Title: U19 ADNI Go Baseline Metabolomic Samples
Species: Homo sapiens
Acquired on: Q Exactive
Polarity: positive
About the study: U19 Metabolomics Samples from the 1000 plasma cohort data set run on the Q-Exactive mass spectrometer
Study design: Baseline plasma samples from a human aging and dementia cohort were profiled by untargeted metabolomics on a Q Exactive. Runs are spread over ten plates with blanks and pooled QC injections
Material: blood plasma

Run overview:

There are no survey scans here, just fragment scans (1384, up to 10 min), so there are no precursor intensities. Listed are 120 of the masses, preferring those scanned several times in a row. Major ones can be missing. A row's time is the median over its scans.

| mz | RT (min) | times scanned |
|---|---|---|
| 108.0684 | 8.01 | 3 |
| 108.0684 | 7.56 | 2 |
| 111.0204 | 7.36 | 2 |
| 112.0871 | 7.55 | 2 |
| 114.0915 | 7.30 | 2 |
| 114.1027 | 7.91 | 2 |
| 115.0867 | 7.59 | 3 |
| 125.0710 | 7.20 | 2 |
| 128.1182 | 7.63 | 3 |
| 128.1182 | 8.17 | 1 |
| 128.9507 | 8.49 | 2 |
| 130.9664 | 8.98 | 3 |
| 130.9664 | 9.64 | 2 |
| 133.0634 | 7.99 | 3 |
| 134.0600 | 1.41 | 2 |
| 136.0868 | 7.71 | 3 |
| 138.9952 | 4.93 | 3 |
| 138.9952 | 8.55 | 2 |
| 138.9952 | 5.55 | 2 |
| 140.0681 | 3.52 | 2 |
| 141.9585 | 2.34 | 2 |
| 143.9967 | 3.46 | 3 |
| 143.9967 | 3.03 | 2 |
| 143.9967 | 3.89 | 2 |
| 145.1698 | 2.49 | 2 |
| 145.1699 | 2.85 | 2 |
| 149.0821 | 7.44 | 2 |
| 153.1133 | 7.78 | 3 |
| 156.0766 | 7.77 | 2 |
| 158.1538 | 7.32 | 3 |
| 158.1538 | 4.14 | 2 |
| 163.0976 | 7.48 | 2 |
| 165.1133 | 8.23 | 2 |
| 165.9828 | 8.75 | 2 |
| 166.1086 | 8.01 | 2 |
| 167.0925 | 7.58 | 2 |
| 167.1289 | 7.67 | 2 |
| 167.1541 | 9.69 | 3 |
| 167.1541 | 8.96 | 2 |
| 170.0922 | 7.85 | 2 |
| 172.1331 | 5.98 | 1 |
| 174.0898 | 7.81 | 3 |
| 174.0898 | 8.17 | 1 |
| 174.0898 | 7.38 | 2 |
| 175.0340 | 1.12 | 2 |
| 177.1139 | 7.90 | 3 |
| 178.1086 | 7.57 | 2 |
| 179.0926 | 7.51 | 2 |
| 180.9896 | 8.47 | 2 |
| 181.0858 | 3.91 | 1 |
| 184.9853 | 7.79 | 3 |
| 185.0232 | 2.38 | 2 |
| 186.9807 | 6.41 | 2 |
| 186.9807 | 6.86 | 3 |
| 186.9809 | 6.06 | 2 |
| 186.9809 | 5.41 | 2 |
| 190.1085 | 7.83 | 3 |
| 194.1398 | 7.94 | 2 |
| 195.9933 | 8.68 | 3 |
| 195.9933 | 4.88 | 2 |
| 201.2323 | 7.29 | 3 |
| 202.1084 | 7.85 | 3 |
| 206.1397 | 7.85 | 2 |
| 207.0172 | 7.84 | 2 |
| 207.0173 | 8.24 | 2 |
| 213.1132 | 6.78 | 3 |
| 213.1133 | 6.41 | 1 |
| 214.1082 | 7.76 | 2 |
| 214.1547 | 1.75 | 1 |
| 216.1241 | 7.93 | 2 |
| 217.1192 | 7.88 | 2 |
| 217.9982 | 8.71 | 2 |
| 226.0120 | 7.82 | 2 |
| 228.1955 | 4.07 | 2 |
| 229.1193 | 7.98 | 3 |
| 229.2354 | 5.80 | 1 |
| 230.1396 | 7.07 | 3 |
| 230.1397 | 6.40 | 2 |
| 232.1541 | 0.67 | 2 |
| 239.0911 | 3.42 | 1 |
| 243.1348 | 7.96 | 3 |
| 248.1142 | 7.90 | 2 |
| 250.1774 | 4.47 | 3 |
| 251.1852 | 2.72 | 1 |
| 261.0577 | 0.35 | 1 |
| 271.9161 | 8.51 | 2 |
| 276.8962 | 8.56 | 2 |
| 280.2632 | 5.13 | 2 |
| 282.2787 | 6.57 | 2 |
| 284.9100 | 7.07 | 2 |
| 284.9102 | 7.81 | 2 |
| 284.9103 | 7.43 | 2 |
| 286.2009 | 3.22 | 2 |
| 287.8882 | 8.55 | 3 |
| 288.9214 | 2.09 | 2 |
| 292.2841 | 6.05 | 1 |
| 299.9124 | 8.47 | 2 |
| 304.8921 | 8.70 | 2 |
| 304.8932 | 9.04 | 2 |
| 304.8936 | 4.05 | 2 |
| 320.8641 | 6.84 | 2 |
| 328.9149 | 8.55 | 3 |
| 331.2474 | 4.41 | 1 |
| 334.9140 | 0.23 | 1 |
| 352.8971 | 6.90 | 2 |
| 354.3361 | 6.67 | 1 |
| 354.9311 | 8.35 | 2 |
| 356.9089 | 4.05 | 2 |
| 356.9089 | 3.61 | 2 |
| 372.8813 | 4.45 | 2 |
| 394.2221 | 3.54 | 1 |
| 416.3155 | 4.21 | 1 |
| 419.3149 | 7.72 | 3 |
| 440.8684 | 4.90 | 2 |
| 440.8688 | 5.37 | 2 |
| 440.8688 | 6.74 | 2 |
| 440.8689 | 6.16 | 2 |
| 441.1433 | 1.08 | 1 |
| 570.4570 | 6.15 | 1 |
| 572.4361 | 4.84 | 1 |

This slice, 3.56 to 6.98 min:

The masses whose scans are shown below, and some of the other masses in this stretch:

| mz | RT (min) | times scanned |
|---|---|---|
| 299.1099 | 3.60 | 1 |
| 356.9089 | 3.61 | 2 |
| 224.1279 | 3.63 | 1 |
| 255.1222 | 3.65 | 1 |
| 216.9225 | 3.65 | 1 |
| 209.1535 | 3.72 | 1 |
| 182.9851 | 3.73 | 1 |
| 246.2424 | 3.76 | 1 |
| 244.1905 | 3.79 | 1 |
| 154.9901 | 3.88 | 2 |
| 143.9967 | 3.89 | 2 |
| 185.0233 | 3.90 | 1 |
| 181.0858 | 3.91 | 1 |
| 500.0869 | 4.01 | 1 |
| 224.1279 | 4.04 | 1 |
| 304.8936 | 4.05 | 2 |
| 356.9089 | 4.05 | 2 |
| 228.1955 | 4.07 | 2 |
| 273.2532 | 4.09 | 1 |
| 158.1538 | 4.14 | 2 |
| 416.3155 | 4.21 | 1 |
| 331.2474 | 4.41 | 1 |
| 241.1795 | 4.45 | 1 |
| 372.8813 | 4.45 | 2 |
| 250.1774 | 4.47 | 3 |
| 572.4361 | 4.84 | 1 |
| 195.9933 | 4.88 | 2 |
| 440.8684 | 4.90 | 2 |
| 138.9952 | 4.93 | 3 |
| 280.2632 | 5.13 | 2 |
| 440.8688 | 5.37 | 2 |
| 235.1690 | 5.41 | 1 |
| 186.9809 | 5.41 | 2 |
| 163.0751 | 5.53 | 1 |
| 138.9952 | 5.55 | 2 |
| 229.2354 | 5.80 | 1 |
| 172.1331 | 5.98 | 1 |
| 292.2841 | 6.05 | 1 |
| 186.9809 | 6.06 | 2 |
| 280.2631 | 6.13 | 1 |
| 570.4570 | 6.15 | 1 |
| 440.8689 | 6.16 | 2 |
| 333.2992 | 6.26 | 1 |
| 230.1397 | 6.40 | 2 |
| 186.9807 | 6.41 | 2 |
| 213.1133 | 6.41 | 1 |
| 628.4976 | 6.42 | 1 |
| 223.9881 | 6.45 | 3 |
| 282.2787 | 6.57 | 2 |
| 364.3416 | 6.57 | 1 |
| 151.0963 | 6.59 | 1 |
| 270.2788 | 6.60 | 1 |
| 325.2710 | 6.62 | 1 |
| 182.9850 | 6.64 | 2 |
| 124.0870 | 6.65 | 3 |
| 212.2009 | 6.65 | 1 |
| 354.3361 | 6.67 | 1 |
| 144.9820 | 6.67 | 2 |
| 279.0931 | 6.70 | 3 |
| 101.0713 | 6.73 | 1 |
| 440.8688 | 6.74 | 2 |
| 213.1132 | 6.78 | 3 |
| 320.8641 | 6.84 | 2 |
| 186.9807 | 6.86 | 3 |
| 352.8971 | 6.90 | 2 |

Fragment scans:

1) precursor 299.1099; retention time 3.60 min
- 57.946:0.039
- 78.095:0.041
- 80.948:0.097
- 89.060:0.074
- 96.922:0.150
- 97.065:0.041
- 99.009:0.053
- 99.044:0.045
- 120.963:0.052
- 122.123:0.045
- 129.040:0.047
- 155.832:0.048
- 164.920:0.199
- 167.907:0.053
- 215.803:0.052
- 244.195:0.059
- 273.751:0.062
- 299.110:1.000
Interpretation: Composition C12H20NaO7+; not identified further. Another ion of the same compound would help confirm this.

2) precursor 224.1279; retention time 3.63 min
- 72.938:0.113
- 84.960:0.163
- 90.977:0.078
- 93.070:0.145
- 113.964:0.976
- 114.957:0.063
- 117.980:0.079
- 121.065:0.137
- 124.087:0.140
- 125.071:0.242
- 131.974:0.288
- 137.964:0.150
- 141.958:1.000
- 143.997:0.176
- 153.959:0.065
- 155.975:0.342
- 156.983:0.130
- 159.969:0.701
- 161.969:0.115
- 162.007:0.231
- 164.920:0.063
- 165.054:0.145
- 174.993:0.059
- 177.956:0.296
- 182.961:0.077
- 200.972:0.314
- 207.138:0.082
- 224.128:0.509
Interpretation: Ion formula probably C12H18NO3+. The call may need more than this one scan. Some main peaks are unassigned, so the spectrum may be mixed.

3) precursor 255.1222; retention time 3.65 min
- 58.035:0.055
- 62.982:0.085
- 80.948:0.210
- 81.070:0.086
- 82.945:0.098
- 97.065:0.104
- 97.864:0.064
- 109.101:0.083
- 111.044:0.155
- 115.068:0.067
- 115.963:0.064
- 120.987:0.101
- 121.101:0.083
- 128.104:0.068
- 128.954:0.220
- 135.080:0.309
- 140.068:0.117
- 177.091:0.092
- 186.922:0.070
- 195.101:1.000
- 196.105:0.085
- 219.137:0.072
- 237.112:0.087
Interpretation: C13H19O5+; most likely C13H18O5 as [M+H]+. No structure assigned.
Fragment ions:
- 81.070 = C6H9+ loss of C7H10O5
- 97.065 = C6H9O+ loss of C7H10O4
- 109.101 = C8H13+ loss of C5H6O5
- 111.044 = C6H7O2+ loss of C7H12O3
- 121.101 = C9H13+ loss of C4H6O5
- 135.080 = C9H11O+ loss of C4H8O4
- 177.091 = C11H13O2+ loss of C2H6O3
- 195.101 = C11H15O3+ loss of C2H4O2
- 237.112 = C13H17O4+ loss of H2O

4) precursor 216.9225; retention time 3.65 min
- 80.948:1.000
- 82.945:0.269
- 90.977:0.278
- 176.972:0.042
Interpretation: Reads as salt cluster ion (C2O2ClF3Na3+).

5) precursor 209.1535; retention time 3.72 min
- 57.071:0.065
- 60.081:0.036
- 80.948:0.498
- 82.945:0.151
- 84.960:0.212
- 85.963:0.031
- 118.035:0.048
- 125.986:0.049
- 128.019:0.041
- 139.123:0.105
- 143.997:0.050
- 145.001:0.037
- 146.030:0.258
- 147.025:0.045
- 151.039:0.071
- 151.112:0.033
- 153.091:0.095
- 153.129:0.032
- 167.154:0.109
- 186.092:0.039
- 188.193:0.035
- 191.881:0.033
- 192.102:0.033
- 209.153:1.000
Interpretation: Composition C13H21O2+; not identified further. A better scan would help confirm this. Some main peaks are unassigned, so the spectrum may be mixed.

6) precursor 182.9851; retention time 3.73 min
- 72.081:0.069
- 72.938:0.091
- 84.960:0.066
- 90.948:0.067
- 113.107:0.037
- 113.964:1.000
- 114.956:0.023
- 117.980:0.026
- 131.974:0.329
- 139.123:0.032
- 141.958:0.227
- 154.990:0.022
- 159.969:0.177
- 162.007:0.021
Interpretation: Reads as inorganic or metal-containing ion.

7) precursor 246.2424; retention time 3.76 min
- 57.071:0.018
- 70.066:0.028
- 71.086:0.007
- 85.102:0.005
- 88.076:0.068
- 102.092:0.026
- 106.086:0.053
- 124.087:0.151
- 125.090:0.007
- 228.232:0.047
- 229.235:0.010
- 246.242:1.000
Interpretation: Composition C14H32NO2+; not identified further. Likely class: Fatty Acyls.
Fragment ions:
- 57.071 = C4H9+ loss of C10H23NO2
- 71.086 = C5H11+ loss of C9H21NO2
- 228.232 = C14H30NO+ loss of H2O
- 246.242 = C14H32NO2+ (precursor)

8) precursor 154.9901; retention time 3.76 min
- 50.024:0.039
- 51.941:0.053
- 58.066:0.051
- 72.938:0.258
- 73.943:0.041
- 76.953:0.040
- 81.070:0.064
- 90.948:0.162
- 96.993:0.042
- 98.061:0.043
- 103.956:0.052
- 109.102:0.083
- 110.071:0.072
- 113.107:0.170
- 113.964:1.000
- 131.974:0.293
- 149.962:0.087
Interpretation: Reads as inorganic or metal-containing ion.

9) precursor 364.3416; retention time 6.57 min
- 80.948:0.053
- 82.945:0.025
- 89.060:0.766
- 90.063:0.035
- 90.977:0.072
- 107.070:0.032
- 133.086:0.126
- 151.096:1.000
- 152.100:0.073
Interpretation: [M+NH4]+ of C20H42O4; a weak lead is 2-[2-(2-tetradecoxyethoxy)ethoxy]ethanol, CCCCCCCCCCCCCCOCCOCCOCCO or something close to it. Likely class: Organooxygen compounds.
Fragment ions:
- 151.096 = C6H15O4+

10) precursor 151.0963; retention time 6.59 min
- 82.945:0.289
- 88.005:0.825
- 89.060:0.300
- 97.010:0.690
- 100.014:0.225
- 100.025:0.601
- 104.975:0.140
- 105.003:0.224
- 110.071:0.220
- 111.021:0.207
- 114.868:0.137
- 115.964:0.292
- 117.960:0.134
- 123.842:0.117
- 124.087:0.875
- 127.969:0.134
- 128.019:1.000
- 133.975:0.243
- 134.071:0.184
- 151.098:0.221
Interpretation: Ion formula probably C6H15O4+. Some main peaks are unassigned, so the spectrum may be mixed.

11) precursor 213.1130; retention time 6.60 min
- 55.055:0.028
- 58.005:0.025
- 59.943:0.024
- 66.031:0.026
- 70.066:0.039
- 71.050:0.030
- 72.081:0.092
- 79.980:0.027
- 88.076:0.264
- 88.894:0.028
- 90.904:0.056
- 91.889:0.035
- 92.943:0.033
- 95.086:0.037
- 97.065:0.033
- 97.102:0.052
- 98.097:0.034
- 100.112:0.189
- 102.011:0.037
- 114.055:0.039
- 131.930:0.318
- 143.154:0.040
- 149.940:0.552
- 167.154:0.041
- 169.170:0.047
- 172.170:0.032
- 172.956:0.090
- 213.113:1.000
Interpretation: Reads as inorganic or metal-containing ion. A better scan would help confirm this.

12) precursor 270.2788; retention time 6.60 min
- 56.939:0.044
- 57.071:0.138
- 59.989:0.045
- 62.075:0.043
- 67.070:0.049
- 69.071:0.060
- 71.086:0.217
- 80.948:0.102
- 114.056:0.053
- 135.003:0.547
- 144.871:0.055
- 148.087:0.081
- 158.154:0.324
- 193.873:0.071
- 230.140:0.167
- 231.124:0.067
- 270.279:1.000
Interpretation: Composition C17H36NO+; not identified further. A better scan would help confirm this.

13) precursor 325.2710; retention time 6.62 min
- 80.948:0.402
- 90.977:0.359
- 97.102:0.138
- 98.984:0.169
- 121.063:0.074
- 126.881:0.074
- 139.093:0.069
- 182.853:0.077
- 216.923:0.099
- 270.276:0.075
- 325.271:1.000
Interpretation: Composition C18H38NaO3+; not identified further. Another ion of the same compound would help confirm this.

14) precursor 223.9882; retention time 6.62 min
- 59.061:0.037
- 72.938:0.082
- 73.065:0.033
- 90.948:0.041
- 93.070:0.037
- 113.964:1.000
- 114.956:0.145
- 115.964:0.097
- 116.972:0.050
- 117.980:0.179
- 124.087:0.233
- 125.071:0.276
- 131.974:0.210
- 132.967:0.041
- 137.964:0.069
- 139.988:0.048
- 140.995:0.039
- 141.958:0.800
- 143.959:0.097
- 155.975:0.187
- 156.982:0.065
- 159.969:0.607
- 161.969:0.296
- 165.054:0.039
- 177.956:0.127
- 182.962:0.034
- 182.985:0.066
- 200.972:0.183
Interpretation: Reads as inorganic or metal-containing ion.

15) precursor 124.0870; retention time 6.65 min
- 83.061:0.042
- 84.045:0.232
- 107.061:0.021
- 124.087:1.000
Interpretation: Ion formula probably C6H10N3+.

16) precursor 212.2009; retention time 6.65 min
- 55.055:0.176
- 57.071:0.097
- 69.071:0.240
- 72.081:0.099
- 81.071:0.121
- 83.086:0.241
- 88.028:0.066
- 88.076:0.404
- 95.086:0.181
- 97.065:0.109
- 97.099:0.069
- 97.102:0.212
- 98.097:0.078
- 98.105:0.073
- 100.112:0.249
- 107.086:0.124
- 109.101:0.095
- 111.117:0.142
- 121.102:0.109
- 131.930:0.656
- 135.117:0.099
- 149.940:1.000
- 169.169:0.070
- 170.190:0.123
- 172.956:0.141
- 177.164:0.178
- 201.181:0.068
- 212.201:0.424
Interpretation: Ion formula probably C13H26NO+.
Structure candidates for C13H25NO [M+H]+, most likely first:
- 0.21 N-undec-10-enylacetamide, C=CCCCCCCCCCNC(C)=O
- 0.79 something else
Fragment ions:
- 55.055 = C4H7+ loss of C9H19NO
- 57.071 = C4H9+ loss of C9H17NO
- 69.071 = C5H9+ loss of C8H17NO
- 72.081 = C4H10N+ loss of C9H16O
- 81.071 = C6H9+ loss of C7H17NO
- 83.086 = C6H11+ loss of C7H15NO
- 88.076 = C4H10NO+ loss of C9H16
- 95.086 = C7H11+ loss of C6H15NO
- 97.065 = C6H9O+ loss of C7H17N
- 97.102 = C7H13+ loss of C6H13NO
- 98.097 = C6H12N+ loss of C7H14O
- 100.112 = C6H14N+ loss of C7H12O
- 107.086 = C8H11+
- 109.101 = C8H13+ loss of C5H13NO
- 111.117 = C8H15+ loss of C5H11NO
- 135.117 = C10H15+
- 170.190 = C11H24N+ loss of C2H2O
- 177.164 = C13H21+ loss of H2O + NH3
- 212.201 = C13H26NO+ (precursor)

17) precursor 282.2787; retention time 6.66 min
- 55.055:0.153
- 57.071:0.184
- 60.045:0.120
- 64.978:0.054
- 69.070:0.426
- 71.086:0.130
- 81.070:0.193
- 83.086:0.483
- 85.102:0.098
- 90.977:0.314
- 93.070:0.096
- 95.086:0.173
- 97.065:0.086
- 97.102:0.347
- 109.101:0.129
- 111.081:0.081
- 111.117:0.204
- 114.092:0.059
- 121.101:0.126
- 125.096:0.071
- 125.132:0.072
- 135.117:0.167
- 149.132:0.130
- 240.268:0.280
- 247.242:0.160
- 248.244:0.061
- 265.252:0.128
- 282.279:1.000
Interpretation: C18H36NO+; most likely C18H35NO as [M+H]+. No structure assigned. Likely class: Fatty Acyls.
Fragment ions:
- 55.055 = C4H7+
- 57.071 = C4H9+
- 60.045 = C2H6NO+
- 69.070 = C5H9+
- 71.086 = C5H11+
- 81.070 = C6H9+
- 83.086 = C6H11+ loss of C12H25NO
- 85.102 = C6H13+ loss of C12H23NO
- 93.070 = C7H9+
- 95.086 = C7H11+ loss of C11H25NO
- 97.065 = C6H9O+ loss of C12H27N
- 97.102 = C7H13+ loss of C11H23NO
- 109.101 = C8H13+ loss of C10H23NO
- 111.081 = C7H11O+ loss of C11H25N
- 111.117 = C8H15+ loss of C10H21NO
- 114.092 = C6H12NO+ loss of C12H24
- 121.101 = C9H13+
- 125.096 = C8H13O+ loss of C10H23N
- 125.132 = C9H17+ loss of C9H19NO
- 135.117 = C10H15+
- 149.132 = C11H17+
- 240.268 = C16H34N+ loss of C2H2O
- 247.242 = C18H31+ loss of H2O + NH3
- 265.252 = C18H33O+ loss of NH3
- 282.279 = C18H36NO+ (precursor)

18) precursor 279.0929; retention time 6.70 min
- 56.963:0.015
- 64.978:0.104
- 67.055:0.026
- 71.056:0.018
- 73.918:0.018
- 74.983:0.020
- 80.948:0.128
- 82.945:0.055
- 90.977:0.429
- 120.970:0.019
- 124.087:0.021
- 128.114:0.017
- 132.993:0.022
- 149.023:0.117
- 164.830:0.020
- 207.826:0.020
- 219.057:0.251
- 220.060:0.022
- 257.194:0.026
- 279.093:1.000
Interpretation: Composition C18H16OP+; not identified further. A better scan would help confirm this. Some main peaks are unassigned, so the spectrum may be mixed.

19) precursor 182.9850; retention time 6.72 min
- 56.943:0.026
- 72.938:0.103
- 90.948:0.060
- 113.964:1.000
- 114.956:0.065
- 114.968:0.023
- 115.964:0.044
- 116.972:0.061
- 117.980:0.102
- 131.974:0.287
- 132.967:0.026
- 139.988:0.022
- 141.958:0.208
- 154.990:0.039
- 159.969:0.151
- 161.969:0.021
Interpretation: Reads as inorganic or metal-containing ion.

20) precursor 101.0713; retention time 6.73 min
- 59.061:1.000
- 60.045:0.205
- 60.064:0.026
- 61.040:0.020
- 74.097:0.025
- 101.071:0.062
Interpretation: C4H9N2O+; most likely C4H8N2O as [M+H]+. No structure assigned. Likely class: Carboxylic acids and derivatives.
Structure candidates for C4H8N2O [M+H]+, most likely first:
- 0.20 N-(1-aminoethylidene)acetamide, CC(=O)N=C(C)N
- 0.05 N-(methyliminomethyl)acetamide, CN=CNC(C)=O
- 0.75 something else
Fragment ions:
- 59.061 = C2H7N2+ loss of C2H2O
- 60.045 = C2H6NO+ loss of C2H3N
- 101.071 = C4H9N2O+ (precursor)

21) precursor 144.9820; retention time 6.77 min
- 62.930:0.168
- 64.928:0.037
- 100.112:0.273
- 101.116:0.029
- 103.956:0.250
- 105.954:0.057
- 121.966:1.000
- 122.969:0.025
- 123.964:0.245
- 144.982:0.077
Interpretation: Reads as inorganic or metal-containing ion.

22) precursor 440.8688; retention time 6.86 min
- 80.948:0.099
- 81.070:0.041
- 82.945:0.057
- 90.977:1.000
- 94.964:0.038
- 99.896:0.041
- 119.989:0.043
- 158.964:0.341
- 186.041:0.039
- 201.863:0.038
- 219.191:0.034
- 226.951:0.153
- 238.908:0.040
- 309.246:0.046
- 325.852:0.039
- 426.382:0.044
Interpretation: Reads as inorganic or metal-containing ion.

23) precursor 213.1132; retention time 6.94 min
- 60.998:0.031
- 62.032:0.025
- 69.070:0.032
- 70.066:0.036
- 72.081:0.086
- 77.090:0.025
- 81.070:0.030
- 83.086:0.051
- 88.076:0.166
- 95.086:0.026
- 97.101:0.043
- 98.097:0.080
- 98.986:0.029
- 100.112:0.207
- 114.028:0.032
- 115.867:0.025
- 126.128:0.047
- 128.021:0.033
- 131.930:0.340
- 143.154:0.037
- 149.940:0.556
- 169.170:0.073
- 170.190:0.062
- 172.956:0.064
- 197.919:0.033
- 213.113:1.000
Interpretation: Reads as inorganic or metal-containing ion. A better scan would help confirm this.

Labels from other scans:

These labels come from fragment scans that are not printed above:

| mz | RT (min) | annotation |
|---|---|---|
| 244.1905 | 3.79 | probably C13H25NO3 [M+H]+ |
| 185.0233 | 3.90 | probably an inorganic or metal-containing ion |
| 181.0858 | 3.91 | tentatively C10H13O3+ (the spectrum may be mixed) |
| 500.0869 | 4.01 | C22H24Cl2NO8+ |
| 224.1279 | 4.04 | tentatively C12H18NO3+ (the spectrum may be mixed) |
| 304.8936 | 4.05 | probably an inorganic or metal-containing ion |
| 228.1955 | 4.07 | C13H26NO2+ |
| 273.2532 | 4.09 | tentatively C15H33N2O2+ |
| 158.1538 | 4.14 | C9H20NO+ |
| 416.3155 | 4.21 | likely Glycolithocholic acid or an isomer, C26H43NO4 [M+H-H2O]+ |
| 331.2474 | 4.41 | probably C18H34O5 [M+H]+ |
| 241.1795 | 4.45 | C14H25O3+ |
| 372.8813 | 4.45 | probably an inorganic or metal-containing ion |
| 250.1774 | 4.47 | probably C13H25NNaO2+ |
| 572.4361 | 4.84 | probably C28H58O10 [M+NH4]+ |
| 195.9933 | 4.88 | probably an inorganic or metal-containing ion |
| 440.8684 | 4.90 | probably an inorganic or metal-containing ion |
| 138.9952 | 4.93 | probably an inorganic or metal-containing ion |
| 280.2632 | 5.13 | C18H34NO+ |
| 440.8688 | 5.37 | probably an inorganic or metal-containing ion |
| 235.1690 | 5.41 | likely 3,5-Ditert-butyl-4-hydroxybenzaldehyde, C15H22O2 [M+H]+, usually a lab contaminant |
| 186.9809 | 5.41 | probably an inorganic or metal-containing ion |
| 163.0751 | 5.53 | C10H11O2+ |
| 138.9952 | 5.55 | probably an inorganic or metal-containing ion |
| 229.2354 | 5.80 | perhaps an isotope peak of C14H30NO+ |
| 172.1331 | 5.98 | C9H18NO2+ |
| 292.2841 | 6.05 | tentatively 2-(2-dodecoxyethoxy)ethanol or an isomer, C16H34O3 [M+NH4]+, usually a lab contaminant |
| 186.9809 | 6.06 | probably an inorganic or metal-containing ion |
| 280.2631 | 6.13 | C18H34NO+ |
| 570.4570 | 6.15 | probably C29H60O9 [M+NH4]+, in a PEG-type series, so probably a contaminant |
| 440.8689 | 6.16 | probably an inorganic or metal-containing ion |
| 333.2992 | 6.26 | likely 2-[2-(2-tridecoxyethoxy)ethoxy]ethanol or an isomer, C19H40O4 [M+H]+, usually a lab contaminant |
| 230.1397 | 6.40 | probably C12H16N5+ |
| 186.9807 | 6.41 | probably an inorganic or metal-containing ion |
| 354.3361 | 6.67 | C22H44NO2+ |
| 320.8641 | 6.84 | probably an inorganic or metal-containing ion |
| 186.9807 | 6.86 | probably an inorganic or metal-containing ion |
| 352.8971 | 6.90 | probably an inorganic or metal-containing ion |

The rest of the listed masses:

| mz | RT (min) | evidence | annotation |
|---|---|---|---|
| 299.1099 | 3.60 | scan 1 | probably C12H20NaO7+ |
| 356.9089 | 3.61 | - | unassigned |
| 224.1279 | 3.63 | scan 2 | tentatively C12H18NO3+ (the spectrum may be mixed) |
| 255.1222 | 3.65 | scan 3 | probably C13H18O5 [M+H]+ |
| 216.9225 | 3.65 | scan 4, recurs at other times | probably a salt cluster ion (perhaps background, or a peak's tail) |
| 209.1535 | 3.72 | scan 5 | probably C13H21O2+ (the spectrum may be mixed) |
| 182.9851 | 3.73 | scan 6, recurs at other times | probably an inorganic or metal-containing ion (perhaps background, or a peak's tail) |
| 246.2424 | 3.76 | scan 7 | C14H32NO2+ |
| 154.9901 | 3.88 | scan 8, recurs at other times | probably an inorganic or metal-containing ion (perhaps background, or a peak's tail) |
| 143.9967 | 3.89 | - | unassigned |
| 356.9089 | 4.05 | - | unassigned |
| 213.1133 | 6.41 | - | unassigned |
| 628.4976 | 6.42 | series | likely a PEG-type polymer or detergent, one of a series with steps of C2H4O |
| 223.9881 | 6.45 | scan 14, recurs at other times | probably an inorganic or metal-containing ion (perhaps background, or a peak's tail) |
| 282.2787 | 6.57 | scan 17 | probably C18H35NO [M+H]+ |
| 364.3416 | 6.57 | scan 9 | tentatively 2-[2-(2-tetradecoxyethoxy)ethoxy]ethanol or an isomer, C20H42O4 [M+NH4]+, usually a lab contaminant |
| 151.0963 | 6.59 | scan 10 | tentatively C6H15O4+ (the spectrum may be mixed) |
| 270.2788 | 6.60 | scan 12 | probably C17H36NO+ |
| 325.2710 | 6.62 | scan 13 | probably C18H38NaO3+ |
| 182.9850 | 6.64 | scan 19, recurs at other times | probably an inorganic or metal-containing ion (perhaps background, or a peak's tail) |
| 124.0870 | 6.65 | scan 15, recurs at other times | tentatively C6H10N3+ (perhaps background, or a peak's tail) |
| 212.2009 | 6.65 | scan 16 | tentatively C13H26NO+ |
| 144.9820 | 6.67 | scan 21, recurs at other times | probably an inorganic or metal-containing ion (perhaps background, or a peak's tail) |
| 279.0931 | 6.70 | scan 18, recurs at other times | probably C18H16OP+ (the spectrum may be mixed) (perhaps background, or a peak's tail) |
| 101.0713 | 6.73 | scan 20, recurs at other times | probably C4H8N2O [M+H]+ (perhaps background, or a peak's tail) |
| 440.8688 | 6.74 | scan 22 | probably an inorganic or metal-containing ion |
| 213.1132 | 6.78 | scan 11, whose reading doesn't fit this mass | unassigned |